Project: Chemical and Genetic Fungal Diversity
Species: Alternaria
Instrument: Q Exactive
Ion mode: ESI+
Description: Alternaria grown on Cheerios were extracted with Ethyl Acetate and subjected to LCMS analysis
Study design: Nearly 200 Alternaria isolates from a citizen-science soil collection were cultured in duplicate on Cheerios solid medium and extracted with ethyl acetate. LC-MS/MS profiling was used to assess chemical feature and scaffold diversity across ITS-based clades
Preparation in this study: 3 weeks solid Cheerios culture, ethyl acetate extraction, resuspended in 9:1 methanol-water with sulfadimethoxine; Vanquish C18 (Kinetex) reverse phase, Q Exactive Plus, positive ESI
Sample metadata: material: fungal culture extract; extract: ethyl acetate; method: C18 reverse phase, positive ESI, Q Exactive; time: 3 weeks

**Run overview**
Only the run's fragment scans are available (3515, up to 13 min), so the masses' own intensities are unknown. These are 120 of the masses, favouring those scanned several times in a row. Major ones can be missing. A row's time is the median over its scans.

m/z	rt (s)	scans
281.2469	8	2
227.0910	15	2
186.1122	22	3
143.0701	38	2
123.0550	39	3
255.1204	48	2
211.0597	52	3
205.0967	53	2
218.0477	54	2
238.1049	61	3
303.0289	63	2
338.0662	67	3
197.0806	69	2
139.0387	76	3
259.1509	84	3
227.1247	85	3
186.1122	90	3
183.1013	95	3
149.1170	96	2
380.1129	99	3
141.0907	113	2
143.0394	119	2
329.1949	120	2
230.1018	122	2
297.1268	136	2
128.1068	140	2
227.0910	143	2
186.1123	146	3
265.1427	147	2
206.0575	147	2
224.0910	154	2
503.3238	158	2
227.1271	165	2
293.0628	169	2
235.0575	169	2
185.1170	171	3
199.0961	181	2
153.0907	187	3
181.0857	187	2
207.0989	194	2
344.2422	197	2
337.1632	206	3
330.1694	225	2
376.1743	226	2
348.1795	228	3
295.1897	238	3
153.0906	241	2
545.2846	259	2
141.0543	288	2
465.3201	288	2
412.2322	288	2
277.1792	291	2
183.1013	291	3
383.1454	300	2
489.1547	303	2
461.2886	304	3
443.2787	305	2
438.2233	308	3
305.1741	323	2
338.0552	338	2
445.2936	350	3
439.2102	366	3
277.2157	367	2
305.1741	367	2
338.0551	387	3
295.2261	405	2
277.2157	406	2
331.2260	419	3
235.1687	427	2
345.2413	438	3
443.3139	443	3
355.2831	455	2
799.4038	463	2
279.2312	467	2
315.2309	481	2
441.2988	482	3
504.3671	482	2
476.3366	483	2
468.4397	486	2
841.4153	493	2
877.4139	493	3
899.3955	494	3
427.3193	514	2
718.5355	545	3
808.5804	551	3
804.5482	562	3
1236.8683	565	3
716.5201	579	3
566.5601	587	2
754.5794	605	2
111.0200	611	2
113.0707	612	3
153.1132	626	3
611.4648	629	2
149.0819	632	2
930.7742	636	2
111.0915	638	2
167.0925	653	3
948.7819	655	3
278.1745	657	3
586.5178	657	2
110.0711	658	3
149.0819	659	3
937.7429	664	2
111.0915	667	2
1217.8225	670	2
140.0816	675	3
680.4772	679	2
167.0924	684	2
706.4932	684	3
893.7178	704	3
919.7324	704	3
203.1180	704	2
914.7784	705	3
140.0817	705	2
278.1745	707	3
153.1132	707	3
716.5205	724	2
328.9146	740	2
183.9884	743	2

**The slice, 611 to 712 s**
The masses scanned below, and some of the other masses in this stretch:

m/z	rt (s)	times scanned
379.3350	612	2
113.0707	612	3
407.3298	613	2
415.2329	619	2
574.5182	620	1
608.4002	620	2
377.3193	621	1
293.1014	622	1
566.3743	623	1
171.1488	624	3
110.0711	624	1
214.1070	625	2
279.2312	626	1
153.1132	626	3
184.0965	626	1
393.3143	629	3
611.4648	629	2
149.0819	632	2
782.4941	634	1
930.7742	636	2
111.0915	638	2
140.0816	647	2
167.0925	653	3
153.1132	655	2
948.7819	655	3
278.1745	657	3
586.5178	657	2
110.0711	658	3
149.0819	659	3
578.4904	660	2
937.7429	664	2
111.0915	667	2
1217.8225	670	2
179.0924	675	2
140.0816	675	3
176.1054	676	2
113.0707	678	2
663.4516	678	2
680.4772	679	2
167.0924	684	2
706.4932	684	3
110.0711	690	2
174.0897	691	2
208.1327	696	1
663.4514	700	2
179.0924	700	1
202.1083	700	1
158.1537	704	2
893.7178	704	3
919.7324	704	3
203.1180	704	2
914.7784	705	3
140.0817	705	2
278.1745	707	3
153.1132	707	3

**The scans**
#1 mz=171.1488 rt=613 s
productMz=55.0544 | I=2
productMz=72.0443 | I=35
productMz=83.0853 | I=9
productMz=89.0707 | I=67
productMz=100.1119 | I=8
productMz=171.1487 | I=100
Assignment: Composition C9H19N2O+; not identified further.
Fragment ions: 171.1487: precursor; 100.1119: C6H14N+; 89.0707: C3H9N2O+; 83.0853: C6H11+; 72.0443: C3H6NO+

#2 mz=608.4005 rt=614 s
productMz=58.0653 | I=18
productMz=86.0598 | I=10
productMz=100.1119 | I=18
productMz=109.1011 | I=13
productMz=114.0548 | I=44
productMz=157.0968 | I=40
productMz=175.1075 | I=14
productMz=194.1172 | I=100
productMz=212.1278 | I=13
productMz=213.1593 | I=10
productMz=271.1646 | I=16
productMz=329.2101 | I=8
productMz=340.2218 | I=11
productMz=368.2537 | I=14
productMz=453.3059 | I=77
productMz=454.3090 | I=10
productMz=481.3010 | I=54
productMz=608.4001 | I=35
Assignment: Ion C31H54N5O7+, likely [M+H]+ of C31H53N5O7; structure open. Likely class: Peptidomimetics.
Possible structures for C31H53N5O7 [M+H]+ (probability): CCC(C)C1NC(=O)C2CCCN2C(=O)C(C(C)CC)OC(=O)CCNC(=O)C(C)N(C)C(=O)C(C(C)CC)N(C)C1=O: 0.07; CCC(C)C1N=C(O)C2CCCN2C(=O)C(CC(C)C)OC(=O)CCN=C(O)C(C)N(C)C(=O)C(C(C)CC)N(C)C1=O: 0.06; something else: 0.87
Fragment ions: 608.4001: precursor; 481.3010: C24H41N4O6+; 453.3059: C23H41N4O5+; 368.2537: C19H34N3O4+; 340.2218: C17H30N3O4+; 329.2101: C21H29O3+; 271.1646: C13H23N2O4+; 213.1593: C11H21N2O2+; 212.1278: C11H18NO3+; 194.1172: C11H16NO2+; 175.1075: C7H15N2O3+; 157.0968: C7H13N2O2+; 114.0548: C5H8NO2+; 109.1011: C8H13+; 100.1119: C6H14N+; 86.0598: C4H8NO+; 58.0653: C3H8N+

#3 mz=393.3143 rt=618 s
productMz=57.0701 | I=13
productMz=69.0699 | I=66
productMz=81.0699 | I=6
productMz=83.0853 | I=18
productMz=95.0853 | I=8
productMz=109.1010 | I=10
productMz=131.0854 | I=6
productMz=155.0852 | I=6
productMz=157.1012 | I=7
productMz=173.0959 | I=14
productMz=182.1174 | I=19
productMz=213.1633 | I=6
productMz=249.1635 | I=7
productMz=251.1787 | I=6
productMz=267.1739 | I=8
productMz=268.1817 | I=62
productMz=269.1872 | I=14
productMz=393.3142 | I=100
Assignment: Composition C28H41O+; not identified further.
Fragment ions: 393.3142: precursor; 268.1817: C19H24O+•; 267.1739: C19H23O+; 251.1787: C19H23+; 249.1635: C19H21+; 213.1633: C16H21+; 173.0959: C12H13O+; 157.1012: C12H13+; 155.0852: C12H11+; 131.0854: C10H11+; 109.1010: C8H13+; 95.0853: C7H11+; 83.0853: C6H11+; 81.0699: C6H9+; 69.0699: C5H9+; 57.0701: C4H9+

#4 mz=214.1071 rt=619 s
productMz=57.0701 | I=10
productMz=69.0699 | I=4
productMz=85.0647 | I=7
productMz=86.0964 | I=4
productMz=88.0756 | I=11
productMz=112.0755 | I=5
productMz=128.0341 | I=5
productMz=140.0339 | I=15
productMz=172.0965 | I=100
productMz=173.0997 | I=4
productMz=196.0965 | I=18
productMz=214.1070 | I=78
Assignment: Composition C10H16NO4+; not identified further.
Fragment ions: 214.1070: precursor; 196.0965: C10H14NO3+; 172.0965: C8H14NO3+; 140.0339: C6H6NO3+; 128.0341: C5H6NO3+; 112.0755: C6H10NO+; 88.0756: C4H10NO+; 86.0964: C5H12N+; 85.0647: C5H9O+; 69.0699: C5H9+; 57.0701: C4H9+

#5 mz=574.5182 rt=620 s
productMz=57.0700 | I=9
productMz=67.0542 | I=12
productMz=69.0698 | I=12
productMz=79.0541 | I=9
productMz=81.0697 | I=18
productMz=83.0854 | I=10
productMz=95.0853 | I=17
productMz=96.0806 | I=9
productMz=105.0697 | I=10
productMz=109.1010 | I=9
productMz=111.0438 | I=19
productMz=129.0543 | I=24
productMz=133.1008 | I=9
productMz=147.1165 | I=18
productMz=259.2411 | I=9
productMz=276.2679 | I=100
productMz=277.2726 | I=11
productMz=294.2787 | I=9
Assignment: Ion C37H68NO3+, likely [M+H]+ of C37H67NO3; structure open.
Fragment ions: 294.2787: C19H36NO+; 276.2679: C19H34N+; 259.2411: C19H31+; 147.1165: C11H15+; 133.1008: C10H13+; 129.0543: C6H9O3+; 111.0438: C6H7O2+; 109.1010: C8H13+; 105.0697: C8H9+; 96.0806: C6H10N+; 95.0853: C7H11+; 83.0854: C6H11+; 81.0697: C6H9+; 79.0541: C6H7+; 69.0698: C5H9+; 67.0542: C5H7+; 57.0700: C4H9+

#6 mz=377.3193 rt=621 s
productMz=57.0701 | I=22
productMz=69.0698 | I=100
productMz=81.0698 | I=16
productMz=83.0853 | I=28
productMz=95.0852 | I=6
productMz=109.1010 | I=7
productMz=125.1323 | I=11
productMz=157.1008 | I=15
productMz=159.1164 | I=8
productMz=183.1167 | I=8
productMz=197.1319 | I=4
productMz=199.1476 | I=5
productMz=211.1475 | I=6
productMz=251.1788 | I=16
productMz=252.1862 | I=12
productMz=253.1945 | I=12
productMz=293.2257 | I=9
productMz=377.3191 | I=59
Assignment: Composition C28H41+; not identified further. Likely class: Steroids and steroid derivatives.
Fragment ions: 377.3191: precursor; 293.2257: C22H29+; 253.1945: C19H25+; 252.1862: C19H24+•; 251.1788: C19H23+; 211.1475: C16H19+; 199.1476: C15H19+; 197.1319: C15H17+; 183.1167: C14H15+; 159.1164: C12H15+; 157.1008: C12H13+; 125.1323: C9H17+; 109.1010: C8H13+; 95.0852: C7H11+; 83.0853: C6H11+; 81.0698: C6H9+; 69.0698: C5H9+; 57.0701: C4H9+

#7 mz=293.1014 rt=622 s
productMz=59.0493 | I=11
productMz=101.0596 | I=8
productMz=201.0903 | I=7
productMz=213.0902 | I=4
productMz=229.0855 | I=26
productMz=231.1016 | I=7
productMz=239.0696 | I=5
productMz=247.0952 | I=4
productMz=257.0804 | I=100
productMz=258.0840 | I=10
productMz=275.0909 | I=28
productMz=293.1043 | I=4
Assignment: [M+H]+ of C15H16O6. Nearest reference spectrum Altenuene, O1C(=O)c2c(O)cc(OC)cc2C2=CC(O)C(O)CC12C; the fit is partial, so an isomer is as likely. Class: Organoheterocyclic compounds > Benzopyrans.
Fragment ions: 293.1043: precursor; 275.0909: C15H15O5+; 257.0804: C15H13O4+; 239.0696: C15H11O3+; 231.1016: C14H15O3+; 229.0855: C14H13O3+; 213.0902: C14H13O2+; 201.0903: C13H13O2+

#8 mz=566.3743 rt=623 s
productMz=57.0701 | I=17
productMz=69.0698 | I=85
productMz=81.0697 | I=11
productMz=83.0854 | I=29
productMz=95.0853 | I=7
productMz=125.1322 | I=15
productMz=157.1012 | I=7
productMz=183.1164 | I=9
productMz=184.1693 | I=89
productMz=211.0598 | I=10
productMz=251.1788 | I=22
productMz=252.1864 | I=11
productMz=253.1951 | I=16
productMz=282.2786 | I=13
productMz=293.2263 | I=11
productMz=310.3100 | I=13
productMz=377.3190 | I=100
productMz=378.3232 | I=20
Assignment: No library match. No formula scored well. Fragments with one fitting formula: 157.1012 C12H13+, 125.1322 C9H17+, 95.0853 C7H11+, 83.0854 C6H11+, 81.0697 C6H9+, 69.0698 C5H9+, 57.0701 C4H9+.

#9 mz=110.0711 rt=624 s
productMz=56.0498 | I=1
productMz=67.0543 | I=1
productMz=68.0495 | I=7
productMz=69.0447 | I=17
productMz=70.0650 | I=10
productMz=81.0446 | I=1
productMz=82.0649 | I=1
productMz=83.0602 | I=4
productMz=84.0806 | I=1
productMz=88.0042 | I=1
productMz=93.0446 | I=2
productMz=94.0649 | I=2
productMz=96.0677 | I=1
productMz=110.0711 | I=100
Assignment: Composition C5H8N3+; not identified further.
Fragment ions: 110.0711: precursor; 93.0446: C5H5N2+; 83.0602: C4H7N2+; 81.0446: C4H5N2+; 70.0650: C4H8N+; 69.0447: C3H5N2+; 68.0495: C4H6N+; 56.0498: C3H6N+

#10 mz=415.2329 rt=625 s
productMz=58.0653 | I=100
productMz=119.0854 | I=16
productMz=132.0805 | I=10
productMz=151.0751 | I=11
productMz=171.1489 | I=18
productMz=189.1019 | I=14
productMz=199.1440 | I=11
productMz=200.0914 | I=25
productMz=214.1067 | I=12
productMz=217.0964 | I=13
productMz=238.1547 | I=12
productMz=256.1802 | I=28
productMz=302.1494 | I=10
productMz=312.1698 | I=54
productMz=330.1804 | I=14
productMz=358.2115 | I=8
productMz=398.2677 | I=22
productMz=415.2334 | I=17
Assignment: [M+H]+ of C22H30N4O4. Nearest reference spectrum Tentoxin, CC(C)CC1NC(=O)C(C)N(C)C(=O)CNC(=O)C(=Cc2ccccc2)N(C)C1=O; the fit is partial, so an isomer is as likely. Belongs to Organic acids and derivatives > Carboxylic acids and derivatives.
Fragment ions: 415.2334: precursor; 358.2115: C20H28N3O3+; 330.1804: C18H24N3O3+; 312.1698: C18H22N3O2+; 302.1494: C16H20N3O3+; 256.1802: C16H22N3+; 238.1547: C12H20N3O2+; 217.0964: C12H13N2O2+; 199.1440: C10H19N2O2+; 189.1019: C11H13N2O+; 171.1489: C9H19N2O+; 132.0805: C9H10N+; 58.0653: C3H8N+

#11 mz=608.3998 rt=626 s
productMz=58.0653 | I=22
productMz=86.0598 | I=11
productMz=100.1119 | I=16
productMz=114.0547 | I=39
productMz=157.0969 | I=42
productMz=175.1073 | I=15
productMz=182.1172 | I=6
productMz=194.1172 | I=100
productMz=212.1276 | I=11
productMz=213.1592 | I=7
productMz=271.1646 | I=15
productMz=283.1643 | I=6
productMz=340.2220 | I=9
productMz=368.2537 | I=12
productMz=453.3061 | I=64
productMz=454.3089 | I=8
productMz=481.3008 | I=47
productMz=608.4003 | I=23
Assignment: Ion C31H54N5O7+, likely [M+H]+ of C31H53N5O7; structure open. Likely class: Peptidomimetics.
Possible structures for C31H53N5O7 [M+H]+ (probability): CCC(C)C1NC(=O)C2CCCN2C(=O)C(C(C)CC)OC(=O)CCNC(=O)C(C)N(C)C(=O)C(C(C)CC)N(C)C1=O: 0.07; CCC(C)C1N=C(O)C2CCCN2C(=O)C(CC(C)C)OC(=O)CCN=C(O)C(C)N(C)C(=O)C(C(C)CC)N(C)C1=O: 0.06; something else: 0.87
Fragment ions: 608.4003: precursor; 481.3008: C24H41N4O6+; 453.3061: C23H41N4O5+; 368.2537: C19H34N3O4+; 340.2220: C17H30N3O4+; 283.1643: C14H23N2O4+; 271.1646: C13H23N2O4+; 213.1592: C11H21N2O2+; 212.1276: C11H18NO3+; 194.1172: C11H16NO2+; 182.1172: C10H16NO2+; 175.1073: C7H15N2O3+; 157.0969: C7H13N2O2+; 114.0547: C5H8NO2+; 100.1119: C6H14N+; 86.0598: C4H8NO+; 58.0653: C3H8N+

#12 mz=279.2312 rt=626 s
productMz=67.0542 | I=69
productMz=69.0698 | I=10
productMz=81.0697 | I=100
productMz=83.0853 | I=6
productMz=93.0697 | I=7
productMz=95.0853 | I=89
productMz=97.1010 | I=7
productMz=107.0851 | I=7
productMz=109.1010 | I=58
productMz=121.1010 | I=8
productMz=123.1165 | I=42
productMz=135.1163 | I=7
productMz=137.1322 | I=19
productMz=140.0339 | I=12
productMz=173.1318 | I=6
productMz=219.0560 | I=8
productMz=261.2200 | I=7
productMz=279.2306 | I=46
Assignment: Composition C18H31O2+; not identified further. Likely class: Fatty Acyls.
Fragment ions: 279.2306: precursor; 261.2200: C18H29O+; 137.1322: C10H17+; 135.1163: C10H15+; 123.1165: C9H15+; 121.1010: C9H13+; 109.1010: C8H13+; 107.0851: C8H11+; 97.1010: C7H13+; 95.0853: C7H11+; 93.0697: C7H9+; 83.0853: C6H11+; 81.0697: C6H9+; 69.0698: C5H9+; 67.0542: C5H7+

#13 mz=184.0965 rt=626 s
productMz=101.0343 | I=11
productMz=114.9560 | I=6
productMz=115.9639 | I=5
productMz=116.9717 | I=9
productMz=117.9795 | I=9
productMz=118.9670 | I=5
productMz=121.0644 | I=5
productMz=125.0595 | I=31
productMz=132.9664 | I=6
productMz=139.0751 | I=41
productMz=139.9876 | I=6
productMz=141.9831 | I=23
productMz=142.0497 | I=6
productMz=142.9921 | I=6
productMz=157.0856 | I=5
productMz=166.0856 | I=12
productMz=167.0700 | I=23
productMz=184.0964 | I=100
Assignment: Composition C9H14NO3+; not identified further.
Possible structures for C9H13NO3 [M+H]+ (probability): 3-Aipta, CC(=O)C1=C(O)C(C(C)C)NC1=O: 0.10; something else: 0.90
Fragment ions: 184.0964: precursor; 167.0700: C9H11O3+; 166.0856: C9H12NO2+; 157.0856: C8H13O3+; 142.0497: C6H8NO3+; 139.0751: C8H11O2+; 125.0595: C7H9O2+; 121.0644: C8H9O+

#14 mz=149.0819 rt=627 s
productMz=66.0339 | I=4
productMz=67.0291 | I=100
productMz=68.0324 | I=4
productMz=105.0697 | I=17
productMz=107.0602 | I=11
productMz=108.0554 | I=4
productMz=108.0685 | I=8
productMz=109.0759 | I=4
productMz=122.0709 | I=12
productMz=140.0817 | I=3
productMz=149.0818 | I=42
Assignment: Composition C7H9N4+; not identified further.
Fragment ions: 149.0818: precursor; 122.0709: C6H8N3+; 109.0759: C6H9N2+; 107.0602: C6H7N2+; 67.0291: C3H3N2+

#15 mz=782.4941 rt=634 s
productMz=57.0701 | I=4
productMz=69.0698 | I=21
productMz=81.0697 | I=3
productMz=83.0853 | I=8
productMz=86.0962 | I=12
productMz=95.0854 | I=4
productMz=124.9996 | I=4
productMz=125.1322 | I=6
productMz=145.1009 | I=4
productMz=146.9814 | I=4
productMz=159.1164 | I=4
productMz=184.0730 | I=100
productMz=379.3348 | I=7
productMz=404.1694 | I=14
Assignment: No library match. No formula scored well. Fragments with one fitting formula: 125.1322 C9H17+, 86.0962 C5H12N+, 83.0853 C6H11+, 69.0698 C5H9+.

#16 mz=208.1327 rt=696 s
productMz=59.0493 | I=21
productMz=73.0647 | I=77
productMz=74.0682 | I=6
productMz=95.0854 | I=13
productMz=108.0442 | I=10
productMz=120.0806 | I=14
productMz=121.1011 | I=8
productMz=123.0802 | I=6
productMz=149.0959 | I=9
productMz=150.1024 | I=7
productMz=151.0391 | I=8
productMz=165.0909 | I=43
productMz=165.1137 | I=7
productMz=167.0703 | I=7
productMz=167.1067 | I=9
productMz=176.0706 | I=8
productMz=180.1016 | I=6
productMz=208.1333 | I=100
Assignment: Composition C12H18NO2+; not identified further.
Fragment ions: 208.1333: precursor; 180.1016: C10H14NO2+; 167.1067: C10H15O2+; 165.0909: C10H13O2+; 149.0959: C10H13O+; 123.0802: C8H11O+; 121.1011: C9H13+; 120.0806: C8H10N+; 108.0442: C6H6NO+; 95.0854: C7H11+; 73.0647: C4H9O+; 59.0493: C3H7O+

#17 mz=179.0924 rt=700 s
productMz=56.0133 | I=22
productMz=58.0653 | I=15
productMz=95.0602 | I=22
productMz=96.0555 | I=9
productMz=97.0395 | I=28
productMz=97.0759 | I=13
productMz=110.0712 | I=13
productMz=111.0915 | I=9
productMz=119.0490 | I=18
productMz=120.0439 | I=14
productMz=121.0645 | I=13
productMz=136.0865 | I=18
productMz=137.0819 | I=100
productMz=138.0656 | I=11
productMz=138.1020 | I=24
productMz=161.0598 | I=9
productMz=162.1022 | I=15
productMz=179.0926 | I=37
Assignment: Composition C8H11N4O+; not identified further.
Possible structures for C8H10N4O [M+H]+ (probability): 5-methyl-3-[(5-methylpyrazol-1-yl)methyl]-1,2,4-oxadiazole, Cc1nc(Cn2nccc2C)no1: 0.15; 5-methyl-3-[(3-methylpyrazol-1-yl)methyl]-1,2,4-oxadiazole, Cc1ccn(Cc2noc(C)n2)n1: 0.05; something else: 0.80
Fragment ions: 179.0926: precursor; 138.0656: C6H8N3O+; 137.0819: C6H9N4+; 136.0865: C7H10N3+; 120.0439: C7H6NO+; 111.0915: C6H11N2+; 110.0712: C5H8N3+; 97.0759: C5H9N2+; 97.0395: C4H5N2O+; 96.0555: C4H6N3+; 95.0602: C5H7N2+; 58.0653: C3H8N+; 56.0133: C2H2NO+

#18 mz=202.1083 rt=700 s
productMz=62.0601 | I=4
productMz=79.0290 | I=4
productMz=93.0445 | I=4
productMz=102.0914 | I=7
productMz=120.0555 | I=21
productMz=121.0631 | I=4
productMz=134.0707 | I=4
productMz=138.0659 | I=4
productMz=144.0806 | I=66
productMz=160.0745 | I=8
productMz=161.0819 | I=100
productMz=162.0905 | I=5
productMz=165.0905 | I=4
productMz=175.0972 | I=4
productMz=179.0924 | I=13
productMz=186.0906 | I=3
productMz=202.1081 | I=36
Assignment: Composition C10H12N5+; not identified further.
Fragment ions: 202.1081: precursor; 175.0972: C9H11N4+; 161.0819: C8H9N4+; 120.0555: C6H6N3+; 79.0290: C4H3N2+

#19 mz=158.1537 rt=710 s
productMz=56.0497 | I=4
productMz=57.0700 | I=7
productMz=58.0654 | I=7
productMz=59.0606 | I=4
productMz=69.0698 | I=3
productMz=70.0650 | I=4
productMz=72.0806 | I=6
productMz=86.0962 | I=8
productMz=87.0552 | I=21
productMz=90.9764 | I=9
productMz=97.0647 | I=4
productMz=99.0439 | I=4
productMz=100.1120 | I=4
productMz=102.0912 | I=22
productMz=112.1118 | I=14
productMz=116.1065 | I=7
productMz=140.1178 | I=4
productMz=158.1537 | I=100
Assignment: Ion C9H20NO+, likely [M+H]+ of C9H19NO; structure open.
Fragment ions: 158.1537: precursor; 116.1065: C6H14NO+; 112.1118: C7H14N+; 102.0912: C5H12NO+; 100.1120: C6H14N+; 86.0962: C5H12N+; 72.0806: C4H10N+; 70.0650: C4H8N+; 69.0698: C5H9+; 58.0654: C3H8N+; 57.0700: C4H9+; 56.0497: C3H6N+

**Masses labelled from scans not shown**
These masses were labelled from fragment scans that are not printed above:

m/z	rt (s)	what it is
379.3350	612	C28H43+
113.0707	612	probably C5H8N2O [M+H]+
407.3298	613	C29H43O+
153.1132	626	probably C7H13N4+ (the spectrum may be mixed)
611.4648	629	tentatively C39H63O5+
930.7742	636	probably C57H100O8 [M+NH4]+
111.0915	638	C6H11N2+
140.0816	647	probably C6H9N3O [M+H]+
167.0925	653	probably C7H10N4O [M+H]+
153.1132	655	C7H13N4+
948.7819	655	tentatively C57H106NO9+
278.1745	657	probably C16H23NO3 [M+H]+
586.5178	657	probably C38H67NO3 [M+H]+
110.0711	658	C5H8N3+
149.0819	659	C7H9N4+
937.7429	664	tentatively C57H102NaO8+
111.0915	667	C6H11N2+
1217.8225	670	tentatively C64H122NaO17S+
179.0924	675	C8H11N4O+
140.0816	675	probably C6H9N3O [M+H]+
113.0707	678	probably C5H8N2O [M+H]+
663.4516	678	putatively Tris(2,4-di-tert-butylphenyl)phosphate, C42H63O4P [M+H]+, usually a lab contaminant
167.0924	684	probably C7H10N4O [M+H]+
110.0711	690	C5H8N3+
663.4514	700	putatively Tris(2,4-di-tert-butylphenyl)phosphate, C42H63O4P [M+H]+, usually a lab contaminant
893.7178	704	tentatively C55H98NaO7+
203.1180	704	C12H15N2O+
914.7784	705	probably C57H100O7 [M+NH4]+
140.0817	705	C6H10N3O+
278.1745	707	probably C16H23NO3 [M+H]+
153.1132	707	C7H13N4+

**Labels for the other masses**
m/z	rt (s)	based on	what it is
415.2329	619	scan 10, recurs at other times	tentatively Tentoxin or an isomer, C22H30N4O4 [M+H]+ (perhaps background, or a peak's tail)
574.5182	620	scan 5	probably C37H67NO3 [M+H]+
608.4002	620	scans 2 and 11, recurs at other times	probably C31H53N5O7 [M+H]+ (perhaps background, or a peak's tail)
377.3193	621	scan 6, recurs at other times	C28H41+ (perhaps background, or a peak's tail)
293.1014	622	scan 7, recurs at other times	tentatively Altenuene or an isomer, C15H16O6 [M+H]+ (perhaps background, or a peak's tail)
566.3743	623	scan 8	no label
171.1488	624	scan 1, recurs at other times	C9H19N2O+ (perhaps background, or a peak's tail)
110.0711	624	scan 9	C5H8N3+
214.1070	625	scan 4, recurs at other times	C10H16NO4+ (perhaps background, or a peak's tail)
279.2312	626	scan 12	C18H31O2+
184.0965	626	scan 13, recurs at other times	C9H14NO3+ (perhaps background, or a peak's tail)
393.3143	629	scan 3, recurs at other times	C28H41O+ (perhaps background, or a peak's tail)
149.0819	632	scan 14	C7H9N4+
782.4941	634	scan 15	no label
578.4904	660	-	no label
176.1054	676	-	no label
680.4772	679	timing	probably [M+NH4]+ of the molecule that gives 663.4516 (putatively Tris(2,4-di-tert-butylphenyl)phosphate), usually a lab contaminant
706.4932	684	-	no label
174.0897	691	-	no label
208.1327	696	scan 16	C12H18NO2+
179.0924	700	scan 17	C8H11N4O+
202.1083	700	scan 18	C10H12N5+
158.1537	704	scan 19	probably C9H19NO [M+H]+
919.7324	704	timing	probably [M+Na]+ of the molecule that gives 914.7784 (C57H100O7)

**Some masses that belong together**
- At 678 s, 2 masses probably come from one molecule, putatively Tris(2,4-di-tert-butylphenyl)phosphate (C42H63O4P), usually a lab contaminant: 663.4516 [M+H]+ and 680.4772 [M+NH4]+.
- At 705 s, 2 masses probably come from one molecule, C57H100O7: 914.7784 [M+NH4]+ and 919.7324 [M+Na]+.